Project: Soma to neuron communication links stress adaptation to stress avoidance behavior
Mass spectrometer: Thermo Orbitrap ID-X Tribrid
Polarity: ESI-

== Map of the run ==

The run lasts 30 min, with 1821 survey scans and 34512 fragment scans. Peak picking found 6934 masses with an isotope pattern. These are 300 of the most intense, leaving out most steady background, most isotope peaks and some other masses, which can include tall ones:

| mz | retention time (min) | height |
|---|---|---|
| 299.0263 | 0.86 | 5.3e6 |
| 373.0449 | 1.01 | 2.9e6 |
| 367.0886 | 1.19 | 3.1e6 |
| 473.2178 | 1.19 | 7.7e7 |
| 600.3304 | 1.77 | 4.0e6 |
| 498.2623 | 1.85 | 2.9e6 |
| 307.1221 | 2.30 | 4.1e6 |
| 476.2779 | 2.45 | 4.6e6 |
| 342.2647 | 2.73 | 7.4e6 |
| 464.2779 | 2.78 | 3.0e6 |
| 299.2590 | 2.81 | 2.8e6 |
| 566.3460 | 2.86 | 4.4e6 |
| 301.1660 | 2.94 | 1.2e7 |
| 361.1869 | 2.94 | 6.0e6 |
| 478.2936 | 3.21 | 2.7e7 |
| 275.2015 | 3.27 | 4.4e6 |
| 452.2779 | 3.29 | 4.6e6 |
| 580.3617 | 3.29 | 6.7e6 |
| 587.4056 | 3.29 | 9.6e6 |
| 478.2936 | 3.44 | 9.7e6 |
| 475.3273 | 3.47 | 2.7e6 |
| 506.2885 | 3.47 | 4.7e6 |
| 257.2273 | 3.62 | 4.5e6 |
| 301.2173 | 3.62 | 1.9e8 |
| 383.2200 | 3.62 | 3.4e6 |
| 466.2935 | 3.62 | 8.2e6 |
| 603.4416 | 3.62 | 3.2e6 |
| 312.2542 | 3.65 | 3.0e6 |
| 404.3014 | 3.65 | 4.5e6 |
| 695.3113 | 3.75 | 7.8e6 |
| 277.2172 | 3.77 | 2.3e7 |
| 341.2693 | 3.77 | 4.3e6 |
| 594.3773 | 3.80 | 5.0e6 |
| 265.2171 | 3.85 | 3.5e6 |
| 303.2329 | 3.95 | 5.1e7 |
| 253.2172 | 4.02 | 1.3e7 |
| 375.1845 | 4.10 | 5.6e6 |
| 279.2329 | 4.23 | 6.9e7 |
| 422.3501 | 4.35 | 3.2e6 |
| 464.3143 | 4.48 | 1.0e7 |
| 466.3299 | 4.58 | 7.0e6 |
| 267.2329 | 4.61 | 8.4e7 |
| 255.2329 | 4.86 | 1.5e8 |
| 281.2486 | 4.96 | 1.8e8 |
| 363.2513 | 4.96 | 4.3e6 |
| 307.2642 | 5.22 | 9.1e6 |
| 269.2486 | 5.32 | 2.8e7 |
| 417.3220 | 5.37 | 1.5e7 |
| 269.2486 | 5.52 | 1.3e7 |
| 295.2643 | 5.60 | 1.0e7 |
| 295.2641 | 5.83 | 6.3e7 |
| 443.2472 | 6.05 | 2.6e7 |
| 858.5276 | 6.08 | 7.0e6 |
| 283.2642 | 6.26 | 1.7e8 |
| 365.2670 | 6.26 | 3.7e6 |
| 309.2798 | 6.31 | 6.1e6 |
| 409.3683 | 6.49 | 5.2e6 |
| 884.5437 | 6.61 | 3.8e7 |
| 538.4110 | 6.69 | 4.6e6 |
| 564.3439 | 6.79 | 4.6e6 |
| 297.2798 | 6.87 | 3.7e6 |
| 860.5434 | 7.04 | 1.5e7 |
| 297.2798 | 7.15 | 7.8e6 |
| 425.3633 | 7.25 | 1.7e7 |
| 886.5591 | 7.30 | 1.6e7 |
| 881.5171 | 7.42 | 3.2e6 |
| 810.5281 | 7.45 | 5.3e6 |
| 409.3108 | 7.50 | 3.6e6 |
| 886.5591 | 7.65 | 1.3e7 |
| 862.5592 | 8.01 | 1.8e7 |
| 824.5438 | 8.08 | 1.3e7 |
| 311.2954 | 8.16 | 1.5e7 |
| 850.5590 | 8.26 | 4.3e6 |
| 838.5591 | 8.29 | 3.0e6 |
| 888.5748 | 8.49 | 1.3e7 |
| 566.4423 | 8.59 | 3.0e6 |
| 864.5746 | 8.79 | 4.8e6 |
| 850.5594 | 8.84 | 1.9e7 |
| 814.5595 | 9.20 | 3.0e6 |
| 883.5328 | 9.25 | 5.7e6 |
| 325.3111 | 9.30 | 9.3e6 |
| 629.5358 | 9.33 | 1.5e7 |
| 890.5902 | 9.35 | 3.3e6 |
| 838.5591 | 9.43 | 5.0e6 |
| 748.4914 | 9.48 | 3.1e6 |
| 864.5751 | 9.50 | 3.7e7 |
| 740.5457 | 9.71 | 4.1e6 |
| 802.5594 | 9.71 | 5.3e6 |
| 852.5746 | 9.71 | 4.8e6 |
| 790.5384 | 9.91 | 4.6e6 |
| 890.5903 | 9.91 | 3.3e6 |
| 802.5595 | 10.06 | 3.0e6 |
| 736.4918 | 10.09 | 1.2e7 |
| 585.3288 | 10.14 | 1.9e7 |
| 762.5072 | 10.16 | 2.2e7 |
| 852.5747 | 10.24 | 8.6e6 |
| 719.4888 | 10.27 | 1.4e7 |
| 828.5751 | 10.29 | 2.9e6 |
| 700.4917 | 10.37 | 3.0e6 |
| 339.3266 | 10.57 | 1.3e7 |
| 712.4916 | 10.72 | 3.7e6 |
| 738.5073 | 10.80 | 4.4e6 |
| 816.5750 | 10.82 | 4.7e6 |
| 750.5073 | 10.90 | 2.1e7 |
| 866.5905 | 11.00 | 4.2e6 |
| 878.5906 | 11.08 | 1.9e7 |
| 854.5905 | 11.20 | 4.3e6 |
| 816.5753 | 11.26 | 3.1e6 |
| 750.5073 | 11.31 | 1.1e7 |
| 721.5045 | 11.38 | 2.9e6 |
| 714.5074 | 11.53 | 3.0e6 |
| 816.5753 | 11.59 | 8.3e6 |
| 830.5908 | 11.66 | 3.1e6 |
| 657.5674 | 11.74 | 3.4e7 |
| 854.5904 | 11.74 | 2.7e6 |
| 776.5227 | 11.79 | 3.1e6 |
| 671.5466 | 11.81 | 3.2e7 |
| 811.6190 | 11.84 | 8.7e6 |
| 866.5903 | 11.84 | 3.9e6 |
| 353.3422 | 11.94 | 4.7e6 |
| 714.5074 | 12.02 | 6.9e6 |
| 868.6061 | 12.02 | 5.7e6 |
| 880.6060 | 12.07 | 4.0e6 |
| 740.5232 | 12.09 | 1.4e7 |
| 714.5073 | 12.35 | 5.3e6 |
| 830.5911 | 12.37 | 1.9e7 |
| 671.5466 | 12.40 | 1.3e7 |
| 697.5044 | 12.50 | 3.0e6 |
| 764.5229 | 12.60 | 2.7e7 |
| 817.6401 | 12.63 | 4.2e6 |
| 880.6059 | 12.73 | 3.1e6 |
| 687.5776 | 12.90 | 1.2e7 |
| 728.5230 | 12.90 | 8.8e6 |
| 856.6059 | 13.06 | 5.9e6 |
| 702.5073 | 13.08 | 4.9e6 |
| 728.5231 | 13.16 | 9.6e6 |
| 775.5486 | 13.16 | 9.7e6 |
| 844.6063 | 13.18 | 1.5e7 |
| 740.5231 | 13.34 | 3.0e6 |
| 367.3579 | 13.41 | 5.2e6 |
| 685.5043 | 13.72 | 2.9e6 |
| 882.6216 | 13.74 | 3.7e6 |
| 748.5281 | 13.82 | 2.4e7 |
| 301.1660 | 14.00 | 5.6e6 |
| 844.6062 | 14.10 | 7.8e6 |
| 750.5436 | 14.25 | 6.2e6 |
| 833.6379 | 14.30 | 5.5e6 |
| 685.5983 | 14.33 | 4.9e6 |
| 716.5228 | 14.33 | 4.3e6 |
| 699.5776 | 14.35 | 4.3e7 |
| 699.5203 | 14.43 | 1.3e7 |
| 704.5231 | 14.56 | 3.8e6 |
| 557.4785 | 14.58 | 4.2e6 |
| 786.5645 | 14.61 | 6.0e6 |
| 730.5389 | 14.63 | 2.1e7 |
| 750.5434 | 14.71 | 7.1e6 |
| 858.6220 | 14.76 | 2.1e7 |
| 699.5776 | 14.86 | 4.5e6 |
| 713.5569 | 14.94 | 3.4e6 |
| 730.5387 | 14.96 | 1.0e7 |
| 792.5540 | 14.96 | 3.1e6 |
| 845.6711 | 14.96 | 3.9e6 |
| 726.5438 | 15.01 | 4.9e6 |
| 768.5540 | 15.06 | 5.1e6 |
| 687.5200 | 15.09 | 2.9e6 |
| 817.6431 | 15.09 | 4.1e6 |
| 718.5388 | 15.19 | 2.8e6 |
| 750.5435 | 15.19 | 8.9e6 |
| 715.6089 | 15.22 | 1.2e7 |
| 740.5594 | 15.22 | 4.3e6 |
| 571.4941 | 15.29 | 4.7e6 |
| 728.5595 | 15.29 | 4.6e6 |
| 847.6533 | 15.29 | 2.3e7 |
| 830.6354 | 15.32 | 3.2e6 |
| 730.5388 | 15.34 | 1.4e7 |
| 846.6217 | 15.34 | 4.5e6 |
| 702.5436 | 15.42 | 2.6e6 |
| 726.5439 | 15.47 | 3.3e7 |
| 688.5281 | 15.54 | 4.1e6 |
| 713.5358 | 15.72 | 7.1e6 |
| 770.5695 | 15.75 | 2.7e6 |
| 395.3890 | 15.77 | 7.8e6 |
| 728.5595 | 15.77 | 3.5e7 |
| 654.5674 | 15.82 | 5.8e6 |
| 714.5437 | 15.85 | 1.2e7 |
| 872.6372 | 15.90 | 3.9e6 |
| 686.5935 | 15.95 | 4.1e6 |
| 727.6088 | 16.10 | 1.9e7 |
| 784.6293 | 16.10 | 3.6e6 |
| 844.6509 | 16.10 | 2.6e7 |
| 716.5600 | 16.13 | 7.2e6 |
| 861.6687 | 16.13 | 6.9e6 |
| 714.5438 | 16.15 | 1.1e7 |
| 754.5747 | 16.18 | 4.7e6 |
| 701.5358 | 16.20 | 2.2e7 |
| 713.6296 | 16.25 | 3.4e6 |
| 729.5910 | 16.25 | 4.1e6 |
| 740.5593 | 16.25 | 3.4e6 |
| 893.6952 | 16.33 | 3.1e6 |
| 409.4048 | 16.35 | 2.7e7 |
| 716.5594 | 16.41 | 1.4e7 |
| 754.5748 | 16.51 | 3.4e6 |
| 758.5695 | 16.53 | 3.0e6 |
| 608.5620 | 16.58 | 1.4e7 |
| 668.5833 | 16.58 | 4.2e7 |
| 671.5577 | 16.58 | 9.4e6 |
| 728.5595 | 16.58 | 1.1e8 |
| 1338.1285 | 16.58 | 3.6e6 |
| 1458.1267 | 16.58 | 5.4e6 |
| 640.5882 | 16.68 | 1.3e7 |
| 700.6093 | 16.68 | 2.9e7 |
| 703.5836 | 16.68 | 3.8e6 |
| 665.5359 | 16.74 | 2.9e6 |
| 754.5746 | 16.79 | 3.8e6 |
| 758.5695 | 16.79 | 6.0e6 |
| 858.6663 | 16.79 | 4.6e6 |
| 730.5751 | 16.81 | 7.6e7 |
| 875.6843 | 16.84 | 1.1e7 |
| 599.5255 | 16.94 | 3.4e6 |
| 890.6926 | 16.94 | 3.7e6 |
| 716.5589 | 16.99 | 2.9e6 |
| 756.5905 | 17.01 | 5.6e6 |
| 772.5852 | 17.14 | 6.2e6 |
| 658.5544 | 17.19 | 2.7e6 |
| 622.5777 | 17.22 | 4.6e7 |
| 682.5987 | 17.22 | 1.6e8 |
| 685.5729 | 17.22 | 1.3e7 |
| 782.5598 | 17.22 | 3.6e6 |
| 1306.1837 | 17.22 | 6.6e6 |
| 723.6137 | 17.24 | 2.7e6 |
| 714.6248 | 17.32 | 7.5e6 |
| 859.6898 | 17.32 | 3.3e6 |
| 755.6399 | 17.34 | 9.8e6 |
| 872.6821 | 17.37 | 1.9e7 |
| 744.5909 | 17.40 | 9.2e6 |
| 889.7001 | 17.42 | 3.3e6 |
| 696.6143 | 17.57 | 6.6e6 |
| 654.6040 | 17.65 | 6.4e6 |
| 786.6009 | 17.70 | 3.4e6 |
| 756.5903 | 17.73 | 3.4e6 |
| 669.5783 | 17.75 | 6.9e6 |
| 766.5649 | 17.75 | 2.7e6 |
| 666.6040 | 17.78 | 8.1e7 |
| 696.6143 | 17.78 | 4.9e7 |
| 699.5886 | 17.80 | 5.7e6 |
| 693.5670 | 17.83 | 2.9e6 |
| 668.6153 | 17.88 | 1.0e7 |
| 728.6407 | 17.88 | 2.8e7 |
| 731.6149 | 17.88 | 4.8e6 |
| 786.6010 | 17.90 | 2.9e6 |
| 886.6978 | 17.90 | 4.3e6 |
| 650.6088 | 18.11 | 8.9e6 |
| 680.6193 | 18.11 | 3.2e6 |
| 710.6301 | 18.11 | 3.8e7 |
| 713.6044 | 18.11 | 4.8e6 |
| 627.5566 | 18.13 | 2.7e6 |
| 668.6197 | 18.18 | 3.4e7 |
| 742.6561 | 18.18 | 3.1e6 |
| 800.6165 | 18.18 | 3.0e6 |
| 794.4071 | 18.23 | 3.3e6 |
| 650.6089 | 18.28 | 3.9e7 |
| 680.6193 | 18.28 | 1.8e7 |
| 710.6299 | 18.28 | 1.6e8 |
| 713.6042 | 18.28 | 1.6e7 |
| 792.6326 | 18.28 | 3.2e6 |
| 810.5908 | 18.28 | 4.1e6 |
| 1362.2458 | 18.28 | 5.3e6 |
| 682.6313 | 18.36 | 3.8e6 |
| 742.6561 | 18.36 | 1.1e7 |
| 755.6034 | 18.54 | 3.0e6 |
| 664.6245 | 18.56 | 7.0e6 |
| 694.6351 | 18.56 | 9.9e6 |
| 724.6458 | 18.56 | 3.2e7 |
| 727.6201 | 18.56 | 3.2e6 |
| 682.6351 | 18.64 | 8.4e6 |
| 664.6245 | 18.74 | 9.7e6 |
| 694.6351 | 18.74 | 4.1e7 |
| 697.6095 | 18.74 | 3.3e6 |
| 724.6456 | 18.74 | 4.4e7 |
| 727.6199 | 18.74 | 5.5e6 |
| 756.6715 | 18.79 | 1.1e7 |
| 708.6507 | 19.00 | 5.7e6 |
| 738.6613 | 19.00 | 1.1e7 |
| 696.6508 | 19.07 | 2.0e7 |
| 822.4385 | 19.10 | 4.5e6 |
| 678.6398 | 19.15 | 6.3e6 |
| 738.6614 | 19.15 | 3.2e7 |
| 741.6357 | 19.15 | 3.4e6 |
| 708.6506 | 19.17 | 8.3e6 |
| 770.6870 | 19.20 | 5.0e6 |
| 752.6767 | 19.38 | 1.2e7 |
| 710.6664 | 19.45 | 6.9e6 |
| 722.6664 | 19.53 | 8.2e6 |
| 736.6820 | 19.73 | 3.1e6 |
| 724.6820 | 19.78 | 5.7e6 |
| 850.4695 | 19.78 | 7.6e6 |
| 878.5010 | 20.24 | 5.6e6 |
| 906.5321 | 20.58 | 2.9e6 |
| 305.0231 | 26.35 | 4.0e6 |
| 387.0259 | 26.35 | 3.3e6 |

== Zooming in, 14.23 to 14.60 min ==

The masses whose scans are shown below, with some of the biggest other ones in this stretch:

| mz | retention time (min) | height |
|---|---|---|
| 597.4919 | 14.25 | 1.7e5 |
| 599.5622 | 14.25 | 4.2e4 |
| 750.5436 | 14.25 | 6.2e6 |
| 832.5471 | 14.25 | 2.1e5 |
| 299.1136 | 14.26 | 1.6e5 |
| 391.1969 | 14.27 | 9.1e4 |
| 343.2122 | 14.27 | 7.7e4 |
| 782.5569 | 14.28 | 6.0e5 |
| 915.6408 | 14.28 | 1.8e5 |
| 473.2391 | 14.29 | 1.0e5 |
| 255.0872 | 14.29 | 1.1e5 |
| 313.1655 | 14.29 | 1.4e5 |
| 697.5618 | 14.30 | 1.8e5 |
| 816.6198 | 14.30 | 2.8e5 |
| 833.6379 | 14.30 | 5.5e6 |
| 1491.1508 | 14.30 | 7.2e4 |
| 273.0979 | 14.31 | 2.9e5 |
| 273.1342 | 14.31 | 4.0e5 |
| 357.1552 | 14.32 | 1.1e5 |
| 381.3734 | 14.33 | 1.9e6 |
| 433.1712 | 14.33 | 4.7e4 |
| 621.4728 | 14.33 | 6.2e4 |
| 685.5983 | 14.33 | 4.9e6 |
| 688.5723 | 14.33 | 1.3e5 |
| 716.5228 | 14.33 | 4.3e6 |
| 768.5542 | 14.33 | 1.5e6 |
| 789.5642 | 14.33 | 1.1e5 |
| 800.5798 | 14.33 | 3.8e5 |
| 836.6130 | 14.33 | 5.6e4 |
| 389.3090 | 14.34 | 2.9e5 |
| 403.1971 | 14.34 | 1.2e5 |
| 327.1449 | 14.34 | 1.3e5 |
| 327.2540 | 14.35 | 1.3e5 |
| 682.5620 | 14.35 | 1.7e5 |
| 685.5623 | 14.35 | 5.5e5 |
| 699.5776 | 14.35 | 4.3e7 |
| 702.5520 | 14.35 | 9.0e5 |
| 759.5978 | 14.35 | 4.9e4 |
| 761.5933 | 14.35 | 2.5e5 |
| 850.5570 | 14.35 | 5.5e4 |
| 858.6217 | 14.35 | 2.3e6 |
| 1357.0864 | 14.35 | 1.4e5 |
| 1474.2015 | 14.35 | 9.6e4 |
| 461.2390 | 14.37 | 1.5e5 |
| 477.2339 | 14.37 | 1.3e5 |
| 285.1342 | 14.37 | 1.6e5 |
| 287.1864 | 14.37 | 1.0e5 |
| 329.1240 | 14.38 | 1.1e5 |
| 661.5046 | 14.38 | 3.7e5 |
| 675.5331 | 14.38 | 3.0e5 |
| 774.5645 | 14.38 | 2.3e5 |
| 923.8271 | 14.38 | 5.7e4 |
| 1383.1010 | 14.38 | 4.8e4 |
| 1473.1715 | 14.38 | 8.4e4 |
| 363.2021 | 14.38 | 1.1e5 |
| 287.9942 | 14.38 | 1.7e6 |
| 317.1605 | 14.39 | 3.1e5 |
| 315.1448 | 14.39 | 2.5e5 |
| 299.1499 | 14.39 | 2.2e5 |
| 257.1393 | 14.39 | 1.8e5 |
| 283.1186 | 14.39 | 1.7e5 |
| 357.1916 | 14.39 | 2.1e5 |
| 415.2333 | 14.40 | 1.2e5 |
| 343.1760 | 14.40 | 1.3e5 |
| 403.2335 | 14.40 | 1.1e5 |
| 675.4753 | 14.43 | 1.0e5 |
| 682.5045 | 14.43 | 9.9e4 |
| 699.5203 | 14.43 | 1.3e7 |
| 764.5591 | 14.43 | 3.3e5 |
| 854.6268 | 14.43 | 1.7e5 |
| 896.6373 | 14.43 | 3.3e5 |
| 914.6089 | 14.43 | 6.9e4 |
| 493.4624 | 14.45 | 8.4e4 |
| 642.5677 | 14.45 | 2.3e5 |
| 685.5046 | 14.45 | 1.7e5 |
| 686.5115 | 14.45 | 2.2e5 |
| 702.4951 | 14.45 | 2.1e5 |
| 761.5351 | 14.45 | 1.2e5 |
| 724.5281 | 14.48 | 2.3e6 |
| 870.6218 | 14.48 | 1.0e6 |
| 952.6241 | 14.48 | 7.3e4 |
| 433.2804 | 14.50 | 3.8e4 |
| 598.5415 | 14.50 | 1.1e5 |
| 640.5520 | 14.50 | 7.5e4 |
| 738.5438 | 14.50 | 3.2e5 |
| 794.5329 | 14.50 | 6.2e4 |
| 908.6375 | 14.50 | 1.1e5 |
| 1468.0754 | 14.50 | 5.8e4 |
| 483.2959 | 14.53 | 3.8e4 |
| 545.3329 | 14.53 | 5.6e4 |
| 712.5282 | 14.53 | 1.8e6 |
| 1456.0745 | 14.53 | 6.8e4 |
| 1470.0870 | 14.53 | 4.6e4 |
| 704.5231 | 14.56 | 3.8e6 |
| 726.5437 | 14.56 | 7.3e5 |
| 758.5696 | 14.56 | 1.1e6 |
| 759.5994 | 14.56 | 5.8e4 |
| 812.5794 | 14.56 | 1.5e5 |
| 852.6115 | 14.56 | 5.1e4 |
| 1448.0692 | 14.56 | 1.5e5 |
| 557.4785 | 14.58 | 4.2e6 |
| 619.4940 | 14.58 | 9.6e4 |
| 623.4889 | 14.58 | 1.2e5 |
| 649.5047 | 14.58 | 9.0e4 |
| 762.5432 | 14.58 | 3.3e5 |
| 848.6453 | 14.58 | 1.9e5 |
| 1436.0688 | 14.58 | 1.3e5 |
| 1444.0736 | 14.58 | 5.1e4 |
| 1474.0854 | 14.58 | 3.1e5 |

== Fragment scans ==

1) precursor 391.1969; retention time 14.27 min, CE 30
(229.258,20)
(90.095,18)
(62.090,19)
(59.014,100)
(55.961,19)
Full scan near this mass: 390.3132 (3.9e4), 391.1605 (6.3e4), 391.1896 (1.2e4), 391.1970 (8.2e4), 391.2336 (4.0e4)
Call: Tentative composition C18H31O9-. The spectrum may be mixed.
Assigned peaks: m/z 59.014 C2H3O2-

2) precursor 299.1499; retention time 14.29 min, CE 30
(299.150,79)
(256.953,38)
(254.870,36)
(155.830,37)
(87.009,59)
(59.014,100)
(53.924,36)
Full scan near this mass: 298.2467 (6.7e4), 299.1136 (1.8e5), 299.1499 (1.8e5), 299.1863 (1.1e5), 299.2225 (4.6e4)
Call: Ion formula C15H23O6-; adduct and structure open. This scan alone may not settle the call. The spectrum may be mixed.
Assigned peaks: m/z 59.014 C2H3O2- | m/z 87.009 C3H3O3- | m/z 299.150 C15H23O6- precursor

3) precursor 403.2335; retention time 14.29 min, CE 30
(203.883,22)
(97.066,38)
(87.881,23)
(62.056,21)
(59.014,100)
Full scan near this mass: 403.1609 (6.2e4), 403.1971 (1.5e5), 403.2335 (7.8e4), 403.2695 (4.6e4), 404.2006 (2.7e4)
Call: Ion formula C20H35O8-; adduct and structure open.
Assigned peaks: m/z 59.014 C2H3O2- | m/z 97.066 C6H9O-

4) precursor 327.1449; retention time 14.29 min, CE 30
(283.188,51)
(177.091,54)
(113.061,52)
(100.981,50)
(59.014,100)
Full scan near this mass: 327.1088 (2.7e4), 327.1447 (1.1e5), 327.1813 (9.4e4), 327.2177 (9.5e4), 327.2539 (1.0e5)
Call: Tentative composition C16H23O7-. This scan alone may not settle the call. The spectrum may be mixed.

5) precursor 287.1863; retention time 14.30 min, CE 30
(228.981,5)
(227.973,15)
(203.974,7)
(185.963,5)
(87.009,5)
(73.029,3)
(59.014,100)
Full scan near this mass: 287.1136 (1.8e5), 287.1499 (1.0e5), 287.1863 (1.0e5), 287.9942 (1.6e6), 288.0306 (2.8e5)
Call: Tentative composition C15H27O5-. Another ion of the same compound would help confirm this. The spectrum may be mixed.
Assigned peaks: m/z 59.014 C2H3O2- | m/z 87.009 C3H3O3-

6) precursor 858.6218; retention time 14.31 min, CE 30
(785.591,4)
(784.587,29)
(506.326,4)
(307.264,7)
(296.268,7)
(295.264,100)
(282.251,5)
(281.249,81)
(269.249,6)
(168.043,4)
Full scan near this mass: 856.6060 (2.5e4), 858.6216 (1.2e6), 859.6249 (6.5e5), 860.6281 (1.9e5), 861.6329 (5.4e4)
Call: Fragments are those of a phosphatidylcholine. Mass fits PC 18:1_19:1, C45H86NO8P, as [M+CH3COO]-.
Assigned peaks: m/z 168.043 C4H11NO4P- | m/z 269.249 C17H33O2- | m/z 281.249 C18H33O2- | m/z 295.264 C19H35O2- | m/z 307.264 C20H35O2- | m/z 506.326 C25H49NO7P- | m/z 784.587 C44H83NO8P- (loss of C3H6O2)

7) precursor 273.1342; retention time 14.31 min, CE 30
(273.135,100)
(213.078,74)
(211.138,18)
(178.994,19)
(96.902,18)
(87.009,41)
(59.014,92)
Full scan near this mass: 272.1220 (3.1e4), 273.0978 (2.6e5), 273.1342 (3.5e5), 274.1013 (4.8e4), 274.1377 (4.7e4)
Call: Ion formula C13H21O6-; adduct and structure open.
Assigned peaks: m/z 59.014 C2H3O2- | m/z 87.009 C3H3O3- (loss of C10H18O3) | m/z 213.078 C10H13O5- (loss of C3H8O) | m/z 273.135 C13H21O6- precursor

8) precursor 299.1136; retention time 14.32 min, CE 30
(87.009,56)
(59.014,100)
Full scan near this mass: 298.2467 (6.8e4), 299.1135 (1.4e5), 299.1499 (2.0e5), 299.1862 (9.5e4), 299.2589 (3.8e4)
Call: Ion formula C14H19O7-; adduct and structure open. This scan alone may not settle the call. The spectrum may be mixed.
Assigned peaks: m/z 59.014 C2H3O2- | m/z 87.009 C3H3O3-

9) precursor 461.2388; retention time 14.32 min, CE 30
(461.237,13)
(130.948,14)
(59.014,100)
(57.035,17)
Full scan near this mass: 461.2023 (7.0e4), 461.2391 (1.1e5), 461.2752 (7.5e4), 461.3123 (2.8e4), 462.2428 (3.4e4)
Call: Tentative composition C22H37O10-. This scan alone may not settle the call. The spectrum may be mixed.
Assigned peaks: m/z 57.035 C3H5O- | m/z 59.014 C2H3O2- | m/z 461.237 C22H37O10- precursor

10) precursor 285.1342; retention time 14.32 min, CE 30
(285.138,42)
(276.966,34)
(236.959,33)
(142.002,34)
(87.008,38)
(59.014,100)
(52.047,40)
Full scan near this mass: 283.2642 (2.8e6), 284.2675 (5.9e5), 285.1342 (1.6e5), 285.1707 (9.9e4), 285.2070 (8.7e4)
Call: Ion formula C14H21O6-; adduct and structure open. This scan alone may not settle the call. The spectrum may be mixed.

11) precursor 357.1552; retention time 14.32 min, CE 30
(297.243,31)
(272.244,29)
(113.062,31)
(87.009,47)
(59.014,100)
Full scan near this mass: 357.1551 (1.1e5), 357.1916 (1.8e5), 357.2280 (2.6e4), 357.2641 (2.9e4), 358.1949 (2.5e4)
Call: Tentative composition C17H25O8-. The spectrum may be mixed.
Assigned peaks: m/z 59.014 C2H3O2- | m/z 87.009 C3H3O3- | m/z 113.062 C6H9O2-

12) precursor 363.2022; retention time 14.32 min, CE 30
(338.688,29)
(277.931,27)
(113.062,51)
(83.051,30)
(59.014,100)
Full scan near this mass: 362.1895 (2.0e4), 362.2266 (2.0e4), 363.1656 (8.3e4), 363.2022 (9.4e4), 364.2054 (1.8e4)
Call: Ion formula C17H31O8-; adduct and structure open.
Assigned peaks: m/z 59.014 C2H3O2- | m/z 83.051 C5H7O- | m/z 113.062 C6H9O2-

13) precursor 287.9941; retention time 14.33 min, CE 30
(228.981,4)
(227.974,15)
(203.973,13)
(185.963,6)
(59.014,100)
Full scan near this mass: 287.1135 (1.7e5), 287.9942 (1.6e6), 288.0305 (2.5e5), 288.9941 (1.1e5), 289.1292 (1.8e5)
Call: Neutral losses: C2H4O2 to 227.974. Tentative formulas, best first: C8H8N3O5P2- 0.69; C6H11NO8PS- 0.26. Top candidate: [M-H]- of C8H9N3O5P2. Under C8H8N3O5P2-: fragment formulas: 227.974 C6H4N3O3P2-, 203.973 C4H4N3O3P2-, 59.014 C2H3O2-. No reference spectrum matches.

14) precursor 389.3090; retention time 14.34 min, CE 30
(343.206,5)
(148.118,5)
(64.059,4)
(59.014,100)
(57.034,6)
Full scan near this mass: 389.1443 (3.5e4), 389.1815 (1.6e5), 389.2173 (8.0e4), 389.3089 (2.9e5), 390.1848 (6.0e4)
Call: Tentative formulas, best first: C22H45O3S- 0.27. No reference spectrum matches. The spectrum may be mixed.

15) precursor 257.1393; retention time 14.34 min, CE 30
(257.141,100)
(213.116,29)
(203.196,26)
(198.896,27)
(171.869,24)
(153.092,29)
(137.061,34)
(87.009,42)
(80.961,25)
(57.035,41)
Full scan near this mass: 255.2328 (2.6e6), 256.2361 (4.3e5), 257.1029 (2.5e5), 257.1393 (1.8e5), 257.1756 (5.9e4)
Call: Ion formula C13H21O5-; adduct and structure open. This scan alone may not settle the call. The spectrum may be mixed.
Assigned peaks: m/z 57.035 C3H5O- | m/z 87.009 C3H3O3- (loss of C10H18O2) | m/z 137.061 C8H9O2- (loss of C5H12O3) | m/z 153.092 C9H13O2- (loss of C4H8O3) | m/z 257.141 C13H21O5- precursor

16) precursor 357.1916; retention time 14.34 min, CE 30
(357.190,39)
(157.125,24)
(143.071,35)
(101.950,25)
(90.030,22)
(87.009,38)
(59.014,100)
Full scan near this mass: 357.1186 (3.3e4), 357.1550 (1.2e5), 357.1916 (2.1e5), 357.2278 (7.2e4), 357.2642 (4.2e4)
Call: Ion formula C18H29O7-; adduct and structure open.
Assigned peaks: m/z 59.014 C2H3O2- | m/z 87.009 C3H3O3- | m/z 143.071 C7H11O3- | m/z 357.190 C18H29O7- precursor

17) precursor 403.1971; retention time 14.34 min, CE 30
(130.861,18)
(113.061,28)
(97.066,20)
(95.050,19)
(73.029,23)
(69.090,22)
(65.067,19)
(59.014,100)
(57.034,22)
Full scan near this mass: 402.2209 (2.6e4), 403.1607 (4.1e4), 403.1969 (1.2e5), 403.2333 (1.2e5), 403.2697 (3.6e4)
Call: Ion formula C19H31O9-; adduct and structure open.
Assigned peaks: m/z 57.034 C3H5O- | m/z 59.014 C2H3O2- | m/z 73.029 C3H5O2- | m/z 95.050 C6H7O- | m/z 97.066 C6H9O- | m/z 113.061 C6H9O2-

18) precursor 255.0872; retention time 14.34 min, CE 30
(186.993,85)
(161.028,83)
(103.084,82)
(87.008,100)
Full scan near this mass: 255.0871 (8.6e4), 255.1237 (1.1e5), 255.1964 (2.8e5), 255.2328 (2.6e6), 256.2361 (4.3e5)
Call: Tentative composition C12H15O6-. The spectrum may be mixed.

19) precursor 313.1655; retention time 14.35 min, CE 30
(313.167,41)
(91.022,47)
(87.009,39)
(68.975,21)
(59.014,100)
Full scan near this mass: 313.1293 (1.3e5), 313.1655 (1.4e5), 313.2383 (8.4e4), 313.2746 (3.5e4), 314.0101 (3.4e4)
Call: Tentative composition C16H25O6-. The spectrum may be mixed.
Assigned peaks: m/z 59.014 C2H3O2- | m/z 87.009 C3H3O3- | m/z 313.167 C16H25O6- precursor

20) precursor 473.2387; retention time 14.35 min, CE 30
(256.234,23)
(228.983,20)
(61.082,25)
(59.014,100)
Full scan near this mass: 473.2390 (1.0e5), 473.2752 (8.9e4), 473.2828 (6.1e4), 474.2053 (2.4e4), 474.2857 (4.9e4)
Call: Tentative composition C23H37O10-. This scan alone may not settle the call. The spectrum may be mixed.
Assigned peaks: m/z 59.014 C2H3O2-

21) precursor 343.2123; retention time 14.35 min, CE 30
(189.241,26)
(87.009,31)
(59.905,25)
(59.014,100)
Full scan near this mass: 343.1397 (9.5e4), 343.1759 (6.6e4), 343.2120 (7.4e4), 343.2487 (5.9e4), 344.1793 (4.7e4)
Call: Ion formula C18H31O6-; adduct and structure open.
Assigned peaks: m/z 59.014 C2H3O2- | m/z 87.009 C3H3O3-

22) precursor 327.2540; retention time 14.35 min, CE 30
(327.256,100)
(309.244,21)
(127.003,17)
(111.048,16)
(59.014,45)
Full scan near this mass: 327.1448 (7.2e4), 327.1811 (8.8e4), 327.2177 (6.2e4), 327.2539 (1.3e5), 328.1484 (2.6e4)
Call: Ion formula C19H35O4-; adduct and structure open.
Assigned peaks: m/z 59.014 C2H3O2- | m/z 309.244 C19H33O3- (loss of H2O) | m/z 327.256 C19H35O4- precursor

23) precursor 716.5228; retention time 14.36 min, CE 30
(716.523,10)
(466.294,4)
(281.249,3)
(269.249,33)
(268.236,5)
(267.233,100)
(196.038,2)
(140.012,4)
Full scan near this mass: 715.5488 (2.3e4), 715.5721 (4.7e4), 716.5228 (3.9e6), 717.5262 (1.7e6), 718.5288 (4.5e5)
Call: phosphatidylethanolamine; PE 17:0_17:1; C39H76NO8P; [M-H]-.
Assigned peaks: m/z 267.233 C17H31O2- | m/z 269.249 C17H33O2- | m/z 716.523 C39H75NO8P- precursor

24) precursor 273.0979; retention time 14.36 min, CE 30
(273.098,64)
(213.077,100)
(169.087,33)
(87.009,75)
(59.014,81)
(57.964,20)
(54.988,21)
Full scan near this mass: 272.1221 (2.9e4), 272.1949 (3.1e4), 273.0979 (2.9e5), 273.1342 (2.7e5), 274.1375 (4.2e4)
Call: Ion formula C12H17O7-; adduct and structure open.
Assigned peaks: m/z 59.014 C2H3O2- | m/z 87.009 C3H3O3- (loss of C9H14O4) | m/z 169.087 C9H13O3- (loss of C3H4O4) | m/z 213.077 C10H13O5- (loss of C2H4O2) | m/z 273.098 C12H17O7- precursor

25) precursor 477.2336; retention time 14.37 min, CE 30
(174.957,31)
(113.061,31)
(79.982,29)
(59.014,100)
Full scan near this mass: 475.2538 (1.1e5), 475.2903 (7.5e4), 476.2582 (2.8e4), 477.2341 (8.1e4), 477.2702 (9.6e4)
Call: Tentative composition C22H37O11-. The spectrum may be mixed.
Assigned peaks: m/z 59.014 C2H3O2- | m/z 113.061 C6H9O2-

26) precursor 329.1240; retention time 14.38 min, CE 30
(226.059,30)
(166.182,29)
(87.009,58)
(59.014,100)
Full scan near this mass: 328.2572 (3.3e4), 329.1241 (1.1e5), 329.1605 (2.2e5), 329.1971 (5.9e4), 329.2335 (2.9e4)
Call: Tentative composition C15H21O8-. The spectrum may be mixed.
Assigned peaks: m/z 59.014 C2H3O2- | m/z 87.009 C3H3O3-

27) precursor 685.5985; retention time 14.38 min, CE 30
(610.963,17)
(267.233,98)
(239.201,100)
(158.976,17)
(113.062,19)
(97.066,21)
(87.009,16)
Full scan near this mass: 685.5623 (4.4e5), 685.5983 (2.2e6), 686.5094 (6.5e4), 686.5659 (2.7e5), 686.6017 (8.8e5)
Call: The ion is best explained as C41H81O7-.
Assigned peaks: m/z 87.009 C3H3O3- | m/z 97.066 C6H9O- | m/z 113.062 C6H9O2- | m/z 239.201 C15H27O2- | m/z 267.233 C17H31O2-

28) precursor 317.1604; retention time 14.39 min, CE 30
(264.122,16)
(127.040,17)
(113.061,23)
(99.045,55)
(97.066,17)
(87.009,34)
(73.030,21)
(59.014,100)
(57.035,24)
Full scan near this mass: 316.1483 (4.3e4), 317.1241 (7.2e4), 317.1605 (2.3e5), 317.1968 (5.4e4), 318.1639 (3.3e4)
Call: Ion formula C15H25O7-; adduct and structure open.
Assigned peaks: m/z 57.035 C3H5O- | m/z 59.014 C2H3O2- | m/z 73.030 C3H5O2- | m/z 87.009 C3H3O3- | m/z 97.066 C6H9O- | m/z 99.045 C5H7O2- | m/z 113.061 C6H9O2- | m/z 127.040 C6H7O3- (loss of C9H18O4)

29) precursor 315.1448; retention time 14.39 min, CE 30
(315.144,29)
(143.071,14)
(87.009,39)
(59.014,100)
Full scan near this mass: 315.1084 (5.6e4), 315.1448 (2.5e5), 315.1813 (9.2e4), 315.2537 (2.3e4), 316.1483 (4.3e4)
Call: Tentative composition C15H23O7-. This scan alone may not settle the call.
Assigned peaks: m/z 59.014 C2H3O2- | m/z 87.009 C3H3O3- | m/z 143.071 C7H11O3- (loss of C8H12O4) | m/z 315.144 C15H23O7- precursor

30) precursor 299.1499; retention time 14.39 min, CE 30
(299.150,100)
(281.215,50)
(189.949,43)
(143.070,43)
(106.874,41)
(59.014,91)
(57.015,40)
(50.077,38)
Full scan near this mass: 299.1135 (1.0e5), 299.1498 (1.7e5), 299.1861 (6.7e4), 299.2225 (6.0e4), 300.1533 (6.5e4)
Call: Tentative composition C15H23O6-. This scan alone may not settle the call. The spectrum may be mixed.

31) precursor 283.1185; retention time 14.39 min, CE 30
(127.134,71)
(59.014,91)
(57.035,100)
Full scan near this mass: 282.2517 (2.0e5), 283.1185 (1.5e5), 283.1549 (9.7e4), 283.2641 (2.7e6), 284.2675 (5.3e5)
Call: Ion formula C14H19O6-; adduct and structure open.
Assigned peaks: m/z 57.035 C3H5O- | m/z 59.014 C2H3O2-

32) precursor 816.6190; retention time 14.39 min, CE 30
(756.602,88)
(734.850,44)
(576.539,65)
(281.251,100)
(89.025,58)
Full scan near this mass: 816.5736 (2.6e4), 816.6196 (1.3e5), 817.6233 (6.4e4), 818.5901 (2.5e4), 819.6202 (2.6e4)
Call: Tentative composition C45H86NO11-.

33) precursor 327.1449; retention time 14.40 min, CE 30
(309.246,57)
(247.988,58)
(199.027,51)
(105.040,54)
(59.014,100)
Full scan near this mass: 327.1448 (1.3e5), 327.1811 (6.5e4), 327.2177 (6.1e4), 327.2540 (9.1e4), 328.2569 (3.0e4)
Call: Tentative composition C16H23O7-. This scan alone may not settle the call. The spectrum may be mixed.

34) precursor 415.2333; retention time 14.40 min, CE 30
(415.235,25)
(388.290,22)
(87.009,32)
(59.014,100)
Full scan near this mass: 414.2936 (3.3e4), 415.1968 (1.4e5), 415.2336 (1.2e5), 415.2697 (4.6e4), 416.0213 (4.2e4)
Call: Ion formula C21H35O8-; adduct and structure open.
Assigned peaks: m/z 59.014 C2H3O2- | m/z 87.009 C3H3O3- | m/z 415.235 C21H35O8- precursor

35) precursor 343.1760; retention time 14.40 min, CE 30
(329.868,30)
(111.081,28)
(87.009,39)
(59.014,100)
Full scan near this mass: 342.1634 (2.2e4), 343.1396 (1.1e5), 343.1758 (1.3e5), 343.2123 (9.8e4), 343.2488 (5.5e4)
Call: Ion formula C17H27O7-; adduct and structure open.
Assigned peaks: m/z 59.014 C2H3O2- | m/z 87.009 C3H3O3- | m/z 111.081 C7H11O-

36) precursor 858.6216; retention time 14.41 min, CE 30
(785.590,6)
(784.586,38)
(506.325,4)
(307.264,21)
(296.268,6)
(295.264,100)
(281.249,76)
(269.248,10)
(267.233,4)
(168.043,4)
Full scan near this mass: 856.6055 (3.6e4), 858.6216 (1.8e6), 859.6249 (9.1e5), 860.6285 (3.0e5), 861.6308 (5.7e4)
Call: [M+CH3COO]- of PC 18:1_19:1, C45H86NO8P (rule-based lipid annotation). Double-bond positions are not determined.
Assigned peaks: m/z 168.043 C4H11NO4P- | m/z 269.248 C17H33O2- | m/z 281.249 C18H33O2- | m/z 295.264 C19H35O2- | m/z 307.264 C20H35O2- | m/z 506.325 C25H49NO7P- | m/z 784.586 C44H83NO8P- (loss of C3H6O2)

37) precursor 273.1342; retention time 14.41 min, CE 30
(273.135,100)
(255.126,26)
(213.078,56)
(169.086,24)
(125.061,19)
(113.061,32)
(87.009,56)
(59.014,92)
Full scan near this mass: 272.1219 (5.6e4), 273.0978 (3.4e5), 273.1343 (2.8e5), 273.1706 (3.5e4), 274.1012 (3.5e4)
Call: Ion formula C13H21O6-; adduct and structure open.
Assigned peaks: m/z 59.014 C2H3O2- | m/z 87.009 C3H3O3- (loss of C10H18O3) | m/z 113.061 C6H9O2- (loss of C7H12O4) | m/z 125.061 C7H9O2- (loss of C6H12O4) | m/z 169.086 C9H13O3- (loss of C4H8O3) | m/z 213.078 C10H13O5- (loss of C3H8O) | m/z 273.135 C13H21O6- precursor

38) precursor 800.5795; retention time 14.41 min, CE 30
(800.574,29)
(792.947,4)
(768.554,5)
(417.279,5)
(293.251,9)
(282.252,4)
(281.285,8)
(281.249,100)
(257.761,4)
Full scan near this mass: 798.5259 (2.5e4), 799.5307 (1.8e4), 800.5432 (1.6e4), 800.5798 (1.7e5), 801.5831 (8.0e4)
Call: Ion C44H83NO9P-, likely [M-H]- of C44H84NO9P; structure open.
Assigned peaks: m/z 281.249 C18H33O2- | m/z 281.285 C19H37O- | m/z 417.279 C29H37O2- | m/z 768.554 C43H79NO8P- (loss of CH4O) | m/z 800.574 C44H83NO9P- precursor

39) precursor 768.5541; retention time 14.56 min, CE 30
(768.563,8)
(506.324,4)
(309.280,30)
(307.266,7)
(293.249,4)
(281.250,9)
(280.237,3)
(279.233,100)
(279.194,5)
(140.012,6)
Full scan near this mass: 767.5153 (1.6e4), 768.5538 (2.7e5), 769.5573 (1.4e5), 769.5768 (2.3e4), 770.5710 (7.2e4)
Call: phosphatidylethanolamine; PE 18:2_20:1; C43H80NO8P; [M-H]-.
Assigned peaks: m/z 140.012 C2H7NO4P- | m/z 279.233 C18H31O2- | m/z 293.249 C19H33O2- | m/z 309.280 C20H37O2- | m/z 506.324 C25H49NO7P- | m/z 768.563 C43H79NO8P- precursor

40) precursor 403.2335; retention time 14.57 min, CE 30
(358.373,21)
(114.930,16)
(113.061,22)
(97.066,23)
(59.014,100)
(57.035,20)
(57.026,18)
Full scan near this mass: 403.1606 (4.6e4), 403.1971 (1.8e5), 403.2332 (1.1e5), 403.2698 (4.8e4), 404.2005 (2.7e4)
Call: Ion formula C20H35O8-; adduct and structure open.
Assigned peaks: m/z 57.035 C3H5O- | m/z 59.014 C2H3O2- | m/z 97.066 C6H9O- | m/z 113.061 C6H9O2-

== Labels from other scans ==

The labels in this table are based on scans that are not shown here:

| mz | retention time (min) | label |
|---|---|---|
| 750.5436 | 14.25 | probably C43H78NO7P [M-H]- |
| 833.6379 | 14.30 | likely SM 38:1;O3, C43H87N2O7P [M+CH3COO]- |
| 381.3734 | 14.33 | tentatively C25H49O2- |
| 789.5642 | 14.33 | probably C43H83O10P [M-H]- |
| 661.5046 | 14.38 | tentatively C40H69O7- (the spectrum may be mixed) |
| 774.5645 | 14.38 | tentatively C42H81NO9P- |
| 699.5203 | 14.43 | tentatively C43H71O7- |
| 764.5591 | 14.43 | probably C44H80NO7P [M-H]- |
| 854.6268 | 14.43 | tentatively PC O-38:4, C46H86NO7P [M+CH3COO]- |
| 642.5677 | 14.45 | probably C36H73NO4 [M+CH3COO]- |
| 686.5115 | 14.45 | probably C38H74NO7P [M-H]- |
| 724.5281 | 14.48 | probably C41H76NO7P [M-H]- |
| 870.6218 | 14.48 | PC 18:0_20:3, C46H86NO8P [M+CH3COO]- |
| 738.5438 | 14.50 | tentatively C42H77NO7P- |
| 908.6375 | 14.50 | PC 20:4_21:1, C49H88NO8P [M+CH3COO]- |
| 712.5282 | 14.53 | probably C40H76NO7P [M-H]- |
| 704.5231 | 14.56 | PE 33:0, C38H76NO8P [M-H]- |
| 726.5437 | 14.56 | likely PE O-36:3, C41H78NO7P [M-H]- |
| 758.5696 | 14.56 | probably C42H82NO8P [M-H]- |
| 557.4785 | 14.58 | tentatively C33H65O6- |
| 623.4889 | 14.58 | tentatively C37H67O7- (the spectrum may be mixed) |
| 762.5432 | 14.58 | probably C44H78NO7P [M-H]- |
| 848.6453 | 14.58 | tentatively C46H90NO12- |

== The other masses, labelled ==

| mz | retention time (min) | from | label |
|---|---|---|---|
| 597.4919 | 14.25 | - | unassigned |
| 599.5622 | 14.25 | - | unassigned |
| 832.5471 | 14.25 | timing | probably [M-H+CH3COONa]- of the molecule that gives 750.5436 (C43H78NO7P) |
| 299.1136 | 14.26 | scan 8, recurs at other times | probably C14H19O7- (the spectrum may be mixed) (perhaps background, or a peak's tail) |
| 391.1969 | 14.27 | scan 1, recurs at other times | tentatively C18H31O9- (the spectrum may be mixed) (perhaps background, or a peak's tail) |
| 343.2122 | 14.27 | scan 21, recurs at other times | C18H31O6- (perhaps background, or a peak's tail) |
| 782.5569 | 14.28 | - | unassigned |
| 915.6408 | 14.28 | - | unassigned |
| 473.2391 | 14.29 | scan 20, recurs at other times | tentatively C23H37O10- (the spectrum may be mixed) (perhaps background, or a peak's tail) |
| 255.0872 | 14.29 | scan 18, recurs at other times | tentatively C12H15O6- (the spectrum may be mixed) (perhaps background, or a peak's tail) |
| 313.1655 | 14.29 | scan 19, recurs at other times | tentatively C16H25O6- (the spectrum may be mixed) (perhaps background, or a peak's tail) |
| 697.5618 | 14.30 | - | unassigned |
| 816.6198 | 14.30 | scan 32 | tentatively C45H86NO11- |
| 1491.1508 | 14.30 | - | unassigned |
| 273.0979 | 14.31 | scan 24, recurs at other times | C12H17O7- (perhaps background, or a peak's tail) |
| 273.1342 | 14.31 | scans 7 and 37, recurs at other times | C13H21O6- (perhaps background, or a peak's tail) |
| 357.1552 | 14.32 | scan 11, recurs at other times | tentatively C17H25O8- (the spectrum may be mixed) (perhaps background, or a peak's tail) |
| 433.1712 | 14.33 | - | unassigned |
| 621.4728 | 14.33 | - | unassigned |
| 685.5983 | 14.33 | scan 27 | C41H81O7- |
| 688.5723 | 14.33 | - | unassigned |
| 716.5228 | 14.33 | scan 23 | PE 17:0_17:1, C39H76NO8P [M-H]- |
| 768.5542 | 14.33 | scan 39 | PE 18:2_20:1, C43H80NO8P [M-H]- |
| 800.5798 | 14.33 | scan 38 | probably C44H84NO9P [M-H]- |
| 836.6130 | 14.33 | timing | probably [M+NO3]- of the molecule that gives 833.6379 (likely SM 38:1;O3) |
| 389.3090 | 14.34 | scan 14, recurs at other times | unassigned (perhaps background, or a peak's tail) |
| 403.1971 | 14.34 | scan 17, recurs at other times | C19H31O9- (perhaps background, or a peak's tail) |
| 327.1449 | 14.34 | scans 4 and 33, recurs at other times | tentatively C16H23O7- (the spectrum may be mixed) (perhaps background, or a peak's tail) |
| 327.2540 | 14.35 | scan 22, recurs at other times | C19H35O4- (perhaps background, or a peak's tail) |
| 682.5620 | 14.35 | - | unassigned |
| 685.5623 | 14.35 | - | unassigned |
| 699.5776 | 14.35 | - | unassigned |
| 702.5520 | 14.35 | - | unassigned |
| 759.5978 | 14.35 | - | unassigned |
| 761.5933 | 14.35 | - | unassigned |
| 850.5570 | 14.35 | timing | probably [M-H+CH3COONa]- of the molecule that gives 768.5542 (PE 18:2_20:1) |
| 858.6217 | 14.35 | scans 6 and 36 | PC 18:1_19:1, C45H86NO8P [M+CH3COO]- |
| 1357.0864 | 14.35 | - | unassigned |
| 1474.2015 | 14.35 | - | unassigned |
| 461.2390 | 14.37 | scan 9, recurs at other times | tentatively C22H37O10- (the spectrum may be mixed) (perhaps background, or a peak's tail) |
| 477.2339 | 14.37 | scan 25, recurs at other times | tentatively C22H37O11- (the spectrum may be mixed) (perhaps background, or a peak's tail) |
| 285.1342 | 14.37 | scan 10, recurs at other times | probably C14H21O6- (the spectrum may be mixed) (perhaps background, or a peak's tail) |
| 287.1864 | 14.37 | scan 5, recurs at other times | tentatively C15H27O5- (the spectrum may be mixed) (perhaps background, or a peak's tail) |
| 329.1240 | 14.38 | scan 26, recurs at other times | tentatively C15H21O8- (the spectrum may be mixed) (perhaps background, or a peak's tail) |
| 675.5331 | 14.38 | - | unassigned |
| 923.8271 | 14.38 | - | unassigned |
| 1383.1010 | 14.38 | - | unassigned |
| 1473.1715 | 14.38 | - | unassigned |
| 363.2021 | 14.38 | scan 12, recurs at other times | C17H31O8- (perhaps background, or a peak's tail) |
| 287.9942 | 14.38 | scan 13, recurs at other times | unassigned (perhaps background, or a peak's tail) |
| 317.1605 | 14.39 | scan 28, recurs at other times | C15H25O7- (perhaps background, or a peak's tail) |
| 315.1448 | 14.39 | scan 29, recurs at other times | tentatively C15H23O7- (perhaps background, or a peak's tail) |
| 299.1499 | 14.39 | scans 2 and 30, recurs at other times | probably C15H23O6- (the spectrum may be mixed) (perhaps background, or a peak's tail) |
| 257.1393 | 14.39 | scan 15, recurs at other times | probably C13H21O5- (the spectrum may be mixed) (perhaps background, or a peak's tail) |
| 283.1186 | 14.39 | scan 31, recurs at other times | C14H19O6- (perhaps background, or a peak's tail) |
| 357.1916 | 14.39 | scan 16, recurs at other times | C18H29O7- (perhaps background, or a peak's tail) |
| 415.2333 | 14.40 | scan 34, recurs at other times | C21H35O8- (perhaps background, or a peak's tail) |
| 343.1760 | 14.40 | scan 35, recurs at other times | C17H27O7- (perhaps background, or a peak's tail) |
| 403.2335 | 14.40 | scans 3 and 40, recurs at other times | C20H35O8- (perhaps background, or a peak's tail) |
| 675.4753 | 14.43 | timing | probably [M+Cl]- of the molecule that gives 699.5203 (tentatively C41H68O5) |
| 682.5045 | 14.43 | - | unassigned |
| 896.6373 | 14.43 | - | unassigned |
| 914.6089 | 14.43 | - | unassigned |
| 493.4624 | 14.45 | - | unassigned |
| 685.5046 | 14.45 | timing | probably [M+HCOO]- of the molecule that gives 699.5203 (tentatively C41H68O5) |
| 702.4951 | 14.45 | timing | probably [M+NO3]- of the molecule that gives 699.5203 (tentatively C41H68O5) |
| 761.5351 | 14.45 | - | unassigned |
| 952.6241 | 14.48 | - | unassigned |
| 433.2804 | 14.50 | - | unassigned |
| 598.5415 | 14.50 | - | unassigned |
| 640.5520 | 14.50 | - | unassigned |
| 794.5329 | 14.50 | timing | probably [M-H+CH3COONa]- of the molecule that gives 712.5282 (C40H76NO7P) |
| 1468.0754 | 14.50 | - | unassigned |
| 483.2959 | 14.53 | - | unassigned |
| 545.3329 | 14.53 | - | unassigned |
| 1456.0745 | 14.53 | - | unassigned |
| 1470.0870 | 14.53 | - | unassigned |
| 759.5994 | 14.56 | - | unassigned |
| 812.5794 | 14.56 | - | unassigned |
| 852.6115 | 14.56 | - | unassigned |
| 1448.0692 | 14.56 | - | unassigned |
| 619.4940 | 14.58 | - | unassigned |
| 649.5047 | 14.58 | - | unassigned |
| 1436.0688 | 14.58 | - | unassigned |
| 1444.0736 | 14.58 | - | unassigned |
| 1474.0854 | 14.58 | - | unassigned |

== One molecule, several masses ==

- At 14.25 min, 2 masses probably come from one molecule, C43H78NO7P: 750.5436 [M-H]- and 832.5471 [M-H+CH3COONa]-.
- At 14.30 min, 2 masses probably come from one molecule, likely SM 38:1;O3 (C43H87N2O7P): 833.6379 [M+CH3COO]- and 836.6130 [M+NO3]-.
- At 14.33 min, 2 masses probably come from one molecule, PE 18:2_20:1 (C43H80NO8P): 768.5542 [M-H]- and 850.5570 [M-H+CH3COONa]-.
- At 14.43 min, 4 masses probably come from one molecule, C41H68O5: 699.5203 [M+CH3COO]-, 685.5046 [M+HCOO]-, 675.4753 [M+Cl]- and 702.4951 [M+NO3]-.
- At 14.53 min, 2 masses probably come from one molecule, C40H76NO7P: 712.5282 [M-H]- and 794.5329 [M-H+CH3COONa]-.